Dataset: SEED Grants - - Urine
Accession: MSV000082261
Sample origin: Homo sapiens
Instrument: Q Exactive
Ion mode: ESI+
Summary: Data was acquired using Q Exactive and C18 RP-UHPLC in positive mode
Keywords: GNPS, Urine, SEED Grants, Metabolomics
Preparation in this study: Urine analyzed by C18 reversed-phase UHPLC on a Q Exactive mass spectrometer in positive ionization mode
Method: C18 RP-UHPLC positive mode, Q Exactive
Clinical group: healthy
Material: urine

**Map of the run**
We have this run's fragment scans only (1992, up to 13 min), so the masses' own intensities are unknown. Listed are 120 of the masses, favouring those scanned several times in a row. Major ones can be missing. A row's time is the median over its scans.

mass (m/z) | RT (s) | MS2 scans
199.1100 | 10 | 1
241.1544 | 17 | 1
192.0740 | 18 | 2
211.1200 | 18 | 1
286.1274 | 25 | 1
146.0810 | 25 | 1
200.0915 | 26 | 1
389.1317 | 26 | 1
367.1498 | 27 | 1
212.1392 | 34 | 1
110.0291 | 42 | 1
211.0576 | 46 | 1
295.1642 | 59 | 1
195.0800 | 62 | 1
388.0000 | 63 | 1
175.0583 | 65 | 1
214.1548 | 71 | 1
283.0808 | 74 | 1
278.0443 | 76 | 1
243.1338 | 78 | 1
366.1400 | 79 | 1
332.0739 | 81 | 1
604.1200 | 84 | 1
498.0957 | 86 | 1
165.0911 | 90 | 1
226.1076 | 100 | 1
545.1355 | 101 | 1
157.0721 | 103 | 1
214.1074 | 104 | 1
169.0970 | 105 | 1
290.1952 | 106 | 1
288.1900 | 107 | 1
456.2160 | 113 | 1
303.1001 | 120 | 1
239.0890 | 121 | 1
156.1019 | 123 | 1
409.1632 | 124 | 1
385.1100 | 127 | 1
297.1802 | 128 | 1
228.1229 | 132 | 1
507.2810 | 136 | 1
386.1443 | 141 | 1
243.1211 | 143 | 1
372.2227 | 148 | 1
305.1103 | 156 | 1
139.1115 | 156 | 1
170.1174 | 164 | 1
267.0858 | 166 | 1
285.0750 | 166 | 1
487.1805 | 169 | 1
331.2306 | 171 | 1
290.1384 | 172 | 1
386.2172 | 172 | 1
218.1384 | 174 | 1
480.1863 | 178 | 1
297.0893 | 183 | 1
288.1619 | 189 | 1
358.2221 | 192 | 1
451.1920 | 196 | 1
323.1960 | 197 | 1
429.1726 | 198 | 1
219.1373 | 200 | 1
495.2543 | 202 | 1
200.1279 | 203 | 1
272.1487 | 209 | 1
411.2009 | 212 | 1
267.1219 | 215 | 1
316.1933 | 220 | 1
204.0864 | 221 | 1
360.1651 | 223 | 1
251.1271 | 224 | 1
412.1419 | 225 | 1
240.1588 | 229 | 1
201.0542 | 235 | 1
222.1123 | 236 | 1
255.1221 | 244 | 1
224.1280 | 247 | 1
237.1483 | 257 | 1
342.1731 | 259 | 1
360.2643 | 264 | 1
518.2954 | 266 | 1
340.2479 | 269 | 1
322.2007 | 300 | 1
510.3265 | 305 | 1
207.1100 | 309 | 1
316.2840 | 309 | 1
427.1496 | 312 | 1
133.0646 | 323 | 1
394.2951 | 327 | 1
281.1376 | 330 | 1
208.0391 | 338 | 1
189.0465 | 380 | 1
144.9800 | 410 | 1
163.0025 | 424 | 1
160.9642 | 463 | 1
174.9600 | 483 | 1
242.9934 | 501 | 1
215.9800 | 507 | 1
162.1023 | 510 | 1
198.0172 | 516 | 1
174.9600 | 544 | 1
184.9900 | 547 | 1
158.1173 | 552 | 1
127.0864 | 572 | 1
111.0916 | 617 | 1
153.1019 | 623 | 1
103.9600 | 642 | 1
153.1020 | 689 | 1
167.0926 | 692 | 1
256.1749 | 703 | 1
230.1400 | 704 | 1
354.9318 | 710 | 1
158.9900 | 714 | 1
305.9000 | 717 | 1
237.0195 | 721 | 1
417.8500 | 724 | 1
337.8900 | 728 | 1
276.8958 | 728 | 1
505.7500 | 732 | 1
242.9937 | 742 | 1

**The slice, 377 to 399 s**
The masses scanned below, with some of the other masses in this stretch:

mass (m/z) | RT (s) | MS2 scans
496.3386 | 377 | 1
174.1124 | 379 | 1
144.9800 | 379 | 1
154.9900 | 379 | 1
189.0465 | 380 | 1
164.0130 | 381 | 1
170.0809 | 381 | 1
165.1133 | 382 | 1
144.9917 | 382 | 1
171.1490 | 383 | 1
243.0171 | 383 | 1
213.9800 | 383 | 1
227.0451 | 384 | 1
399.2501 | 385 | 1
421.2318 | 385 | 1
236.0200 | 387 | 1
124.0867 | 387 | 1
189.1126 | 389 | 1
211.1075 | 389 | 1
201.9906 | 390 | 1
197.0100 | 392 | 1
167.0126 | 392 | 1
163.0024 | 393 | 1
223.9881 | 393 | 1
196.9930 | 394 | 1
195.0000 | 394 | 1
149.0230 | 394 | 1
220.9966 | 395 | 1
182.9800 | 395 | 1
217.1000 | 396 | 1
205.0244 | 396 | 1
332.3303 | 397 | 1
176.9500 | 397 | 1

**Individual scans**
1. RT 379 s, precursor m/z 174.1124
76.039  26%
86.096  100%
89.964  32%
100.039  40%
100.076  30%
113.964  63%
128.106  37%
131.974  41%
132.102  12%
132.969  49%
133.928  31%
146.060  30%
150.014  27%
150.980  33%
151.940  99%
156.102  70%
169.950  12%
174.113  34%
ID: C8H16NO3+; most likely C8H15NO3 as [M+H]+. No structure assigned. Much of the strong signal is not assigned to this ion.

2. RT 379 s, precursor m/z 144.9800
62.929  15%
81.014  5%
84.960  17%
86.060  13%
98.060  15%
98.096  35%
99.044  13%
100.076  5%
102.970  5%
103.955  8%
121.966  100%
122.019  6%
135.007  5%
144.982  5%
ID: Likely inorganic or metal-containing ion. This scan alone may not settle the call. (p = 0.78)

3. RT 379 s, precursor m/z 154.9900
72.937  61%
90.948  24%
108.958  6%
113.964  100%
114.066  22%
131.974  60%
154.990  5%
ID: Likely inorganic or metal-containing ion. (p = 0.80)

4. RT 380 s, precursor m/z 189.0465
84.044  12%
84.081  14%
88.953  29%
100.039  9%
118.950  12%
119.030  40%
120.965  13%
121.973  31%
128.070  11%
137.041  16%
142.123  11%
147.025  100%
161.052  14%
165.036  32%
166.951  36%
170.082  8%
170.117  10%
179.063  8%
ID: Precursor loses CO to 161.052. Fragments with one fitting formula: 128.070 C6H10NO2+.

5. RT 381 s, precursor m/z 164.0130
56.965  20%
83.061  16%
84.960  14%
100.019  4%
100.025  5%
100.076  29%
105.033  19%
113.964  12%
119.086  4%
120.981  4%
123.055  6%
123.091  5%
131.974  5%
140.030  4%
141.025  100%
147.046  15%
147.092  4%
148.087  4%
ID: Not annotated.

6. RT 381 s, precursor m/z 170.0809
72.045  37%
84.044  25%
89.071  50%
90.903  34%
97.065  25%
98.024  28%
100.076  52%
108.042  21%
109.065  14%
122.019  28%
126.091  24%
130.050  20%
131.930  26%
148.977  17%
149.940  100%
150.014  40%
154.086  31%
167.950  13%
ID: Ion formula C8H12NO3+; adduct and structure open. This scan alone may not settle the call. Much of the strong signal is not assigned to this ion.

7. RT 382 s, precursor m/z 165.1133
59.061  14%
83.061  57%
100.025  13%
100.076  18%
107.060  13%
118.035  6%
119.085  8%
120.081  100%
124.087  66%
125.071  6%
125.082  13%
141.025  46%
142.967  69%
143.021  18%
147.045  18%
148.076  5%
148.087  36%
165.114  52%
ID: Ion formula C8H13N4+; adduct and structure open.

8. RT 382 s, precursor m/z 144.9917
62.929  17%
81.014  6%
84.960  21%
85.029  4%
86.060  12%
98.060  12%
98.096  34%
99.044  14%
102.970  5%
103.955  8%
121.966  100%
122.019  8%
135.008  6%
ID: No annotation.

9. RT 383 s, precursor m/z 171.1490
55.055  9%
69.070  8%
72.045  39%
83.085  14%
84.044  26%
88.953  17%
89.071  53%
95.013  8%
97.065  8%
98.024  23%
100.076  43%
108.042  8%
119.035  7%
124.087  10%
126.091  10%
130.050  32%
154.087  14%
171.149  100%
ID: Tentatively 3-Cyclohexyl-1,1-dimethylurea, CN(C)C(=O)NC1CCCCC1 or a related isomer (C9H18N2O, [M+H]+). (p = 0.55).
Peaks: 171.149 C9H19N2O+ precursor; 126.091 C7H12NO+ loss of C2H7N; 100.076 C5H10NO+ loss of C4H9N; 97.065 C6H9O+ loss of C3H10N2; 89.071 C3H9N2O+ loss of C6H10; 84.044 C4H6NO+ loss of C5H13N; 83.085 C6H11+ loss of C3H8N2O; 72.045 C3H6NO+ loss of C6H13N; 69.070 C5H9+; 55.055 C4H7+
Structure candidates for C9H18N2O [M+H]+, most likely first: 3-Cyclohexyl-1,1-dimethylurea, CN(C)C(=O)NC1CCCCC1: 0.43; other: 0.57

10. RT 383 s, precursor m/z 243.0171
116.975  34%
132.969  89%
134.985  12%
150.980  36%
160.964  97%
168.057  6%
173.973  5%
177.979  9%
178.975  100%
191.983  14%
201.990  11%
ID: Likely inorganic or metal-containing ion. (p = 0.80)

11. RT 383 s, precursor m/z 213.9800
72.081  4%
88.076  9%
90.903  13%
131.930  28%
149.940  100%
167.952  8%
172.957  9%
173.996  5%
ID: Likely inorganic or metal-containing ion. (p = 0.80)

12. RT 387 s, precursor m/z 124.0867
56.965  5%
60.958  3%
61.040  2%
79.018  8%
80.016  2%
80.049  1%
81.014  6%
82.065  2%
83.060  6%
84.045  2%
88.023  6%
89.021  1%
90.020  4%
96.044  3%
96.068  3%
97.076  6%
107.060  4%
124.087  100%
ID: Ion formula C6H10N3+; adduct and structure open.

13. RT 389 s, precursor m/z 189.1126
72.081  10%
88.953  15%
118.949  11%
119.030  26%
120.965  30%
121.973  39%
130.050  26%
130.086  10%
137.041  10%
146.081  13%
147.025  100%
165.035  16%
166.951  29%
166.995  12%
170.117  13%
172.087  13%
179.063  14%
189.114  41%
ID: Ion formula probably C9H17O4+. May be an in-source fragment. Much of the strong signal is not assigned to this ion.

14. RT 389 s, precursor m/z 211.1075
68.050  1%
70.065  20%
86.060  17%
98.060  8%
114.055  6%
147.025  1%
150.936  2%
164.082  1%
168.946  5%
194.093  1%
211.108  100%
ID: Tentatively Cyclic-Pro-hyp, O=C1C2CC(O)CN2C(=O)C2CCCN12 or a related isomer (C10H14N2O3, [M+H]+). (p = 0.61). Likely class: Carboxylic acids and derivatives.
Peaks: 211.108 C10H15N2O3+ precursor; 114.055 C5H8NO2+ loss of C5H7NO; 98.060 C5H8NO+; 86.060 C4H8NO+; 70.065 C4H8N+; 68.050 C4H6N+

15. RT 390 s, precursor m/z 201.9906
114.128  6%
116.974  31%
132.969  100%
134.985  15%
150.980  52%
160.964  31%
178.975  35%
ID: Likely inorganic or metal-containing ion. (p = 0.80)

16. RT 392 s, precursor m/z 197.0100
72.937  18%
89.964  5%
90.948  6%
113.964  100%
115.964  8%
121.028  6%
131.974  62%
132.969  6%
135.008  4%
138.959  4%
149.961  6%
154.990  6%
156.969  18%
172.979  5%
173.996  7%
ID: Likely inorganic or metal-containing ion. (p = 0.80)

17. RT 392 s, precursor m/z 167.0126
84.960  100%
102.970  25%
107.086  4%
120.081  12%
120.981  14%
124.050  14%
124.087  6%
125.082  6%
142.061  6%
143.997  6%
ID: Likely inorganic or metal-containing ion. This scan alone may not settle the call. (p = 0.78)

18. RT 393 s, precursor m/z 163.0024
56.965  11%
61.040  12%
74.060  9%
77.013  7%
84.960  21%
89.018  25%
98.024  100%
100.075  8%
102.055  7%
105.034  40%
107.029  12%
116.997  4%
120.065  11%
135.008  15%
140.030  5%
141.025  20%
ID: Precursor loses CO to 135.008. Fragments with one fitting formula: 98.024 C4H4NO2+.

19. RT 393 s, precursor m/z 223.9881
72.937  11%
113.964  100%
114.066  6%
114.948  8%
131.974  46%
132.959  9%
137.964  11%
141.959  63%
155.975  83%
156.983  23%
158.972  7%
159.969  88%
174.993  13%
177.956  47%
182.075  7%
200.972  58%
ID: Likely inorganic or metal-containing ion. (p = 0.80)

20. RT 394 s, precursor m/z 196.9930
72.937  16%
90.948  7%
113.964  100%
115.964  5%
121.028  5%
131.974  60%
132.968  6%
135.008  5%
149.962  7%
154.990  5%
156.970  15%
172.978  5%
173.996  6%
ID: Likely inorganic or metal-containing ion. (p = 0.80)

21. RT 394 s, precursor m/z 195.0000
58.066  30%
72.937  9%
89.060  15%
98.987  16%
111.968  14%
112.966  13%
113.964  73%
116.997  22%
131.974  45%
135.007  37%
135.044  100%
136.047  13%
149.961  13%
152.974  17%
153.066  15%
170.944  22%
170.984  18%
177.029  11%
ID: Unknown.

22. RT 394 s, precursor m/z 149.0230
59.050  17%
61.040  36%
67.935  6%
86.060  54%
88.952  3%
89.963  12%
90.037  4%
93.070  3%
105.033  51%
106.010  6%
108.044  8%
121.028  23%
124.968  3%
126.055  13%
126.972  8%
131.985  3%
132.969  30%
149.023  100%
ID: Ion formula C8H5O3+; adduct and structure open. This scan alone may not settle the call.

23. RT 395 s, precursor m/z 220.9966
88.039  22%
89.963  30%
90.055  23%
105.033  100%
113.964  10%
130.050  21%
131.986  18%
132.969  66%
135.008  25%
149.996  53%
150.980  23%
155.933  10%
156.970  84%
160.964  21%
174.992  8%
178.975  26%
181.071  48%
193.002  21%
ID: Precursor loses CO to 193.002. Fragments with one fitting formula: 88.039 C3H6NO2+.

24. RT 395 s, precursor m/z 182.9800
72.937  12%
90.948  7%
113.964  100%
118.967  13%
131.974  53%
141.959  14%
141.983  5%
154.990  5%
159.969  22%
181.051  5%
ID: Likely inorganic or metal-containing ion. (p = 0.80)

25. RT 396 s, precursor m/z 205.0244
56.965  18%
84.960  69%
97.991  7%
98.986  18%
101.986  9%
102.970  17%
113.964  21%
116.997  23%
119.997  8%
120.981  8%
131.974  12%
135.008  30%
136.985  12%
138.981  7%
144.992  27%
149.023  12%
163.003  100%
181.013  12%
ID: Likely inorganic or metal-containing ion. (p = 0.80)

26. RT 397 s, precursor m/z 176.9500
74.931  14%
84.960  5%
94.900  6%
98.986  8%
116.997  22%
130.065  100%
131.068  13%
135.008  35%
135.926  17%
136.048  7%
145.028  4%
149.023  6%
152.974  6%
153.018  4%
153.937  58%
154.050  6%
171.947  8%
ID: Unassigned.

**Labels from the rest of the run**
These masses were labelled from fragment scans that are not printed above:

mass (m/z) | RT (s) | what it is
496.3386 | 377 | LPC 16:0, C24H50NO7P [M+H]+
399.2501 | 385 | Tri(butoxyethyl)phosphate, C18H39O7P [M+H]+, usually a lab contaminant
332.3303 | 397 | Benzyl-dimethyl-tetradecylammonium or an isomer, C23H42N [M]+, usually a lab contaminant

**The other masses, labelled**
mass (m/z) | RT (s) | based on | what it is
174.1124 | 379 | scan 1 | probably C8H15NO3 [M+H]+ (the spectrum may be mixed)
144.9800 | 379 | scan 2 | probably an inorganic or metal-containing ion
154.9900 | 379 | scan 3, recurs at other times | probably an inorganic or metal-containing ion (perhaps background, or a peak's tail)
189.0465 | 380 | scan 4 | no label
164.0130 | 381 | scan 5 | no label
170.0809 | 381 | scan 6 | probably C8H12NO3+ (the spectrum may be mixed)
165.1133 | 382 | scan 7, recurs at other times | probably C8H13N4+ (perhaps background, or a peak's tail)
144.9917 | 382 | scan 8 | no label
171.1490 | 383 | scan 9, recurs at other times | tentatively 3-Cyclohexyl-1,1-dimethylurea or an isomer, C9H18N2O [M+H]+ (perhaps background, or a peak's tail)
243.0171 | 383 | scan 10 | probably an inorganic or metal-containing ion
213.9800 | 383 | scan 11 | probably an inorganic or metal-containing ion
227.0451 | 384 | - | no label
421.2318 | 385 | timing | probably [M+Na]+ of the molecule that gives 399.2501 (Tri(butoxyethyl)phosphate), usually a lab contaminant
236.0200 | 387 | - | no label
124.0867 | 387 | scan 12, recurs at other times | probably C6H10N3+ (perhaps background, or a peak's tail)
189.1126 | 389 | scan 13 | tentatively C9H17O4+ (the spectrum may be mixed)
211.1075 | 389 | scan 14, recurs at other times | tentatively Cyclic-Pro-hyp or an isomer, C10H14N2O3 [M+H]+ (perhaps background, or a peak's tail)
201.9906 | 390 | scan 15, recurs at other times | probably an inorganic or metal-containing ion (perhaps background, or a peak's tail)
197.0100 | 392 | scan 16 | probably an inorganic or metal-containing ion
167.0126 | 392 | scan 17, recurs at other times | probably an inorganic or metal-containing ion (perhaps background, or a peak's tail)
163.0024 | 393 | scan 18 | no label
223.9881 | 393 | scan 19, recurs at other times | probably an inorganic or metal-containing ion (perhaps background, or a peak's tail)
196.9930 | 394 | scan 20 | probably an inorganic or metal-containing ion
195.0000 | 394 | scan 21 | no label
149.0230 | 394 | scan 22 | probably C8H5O3+
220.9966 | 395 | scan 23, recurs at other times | no label (perhaps background, or a peak's tail)
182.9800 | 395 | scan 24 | probably an inorganic or metal-containing ion
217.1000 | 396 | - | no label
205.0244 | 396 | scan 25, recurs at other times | probably an inorganic or metal-containing ion (perhaps background, or a peak's tail)
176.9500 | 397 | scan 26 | no label

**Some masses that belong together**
- At 385 s, 2 masses probably come from one molecule, Tri(butoxyethyl)phosphate (C18H39O7P), usually a lab contaminant: 399.2501 [M+H]+ and 421.2318 [M+Na]+.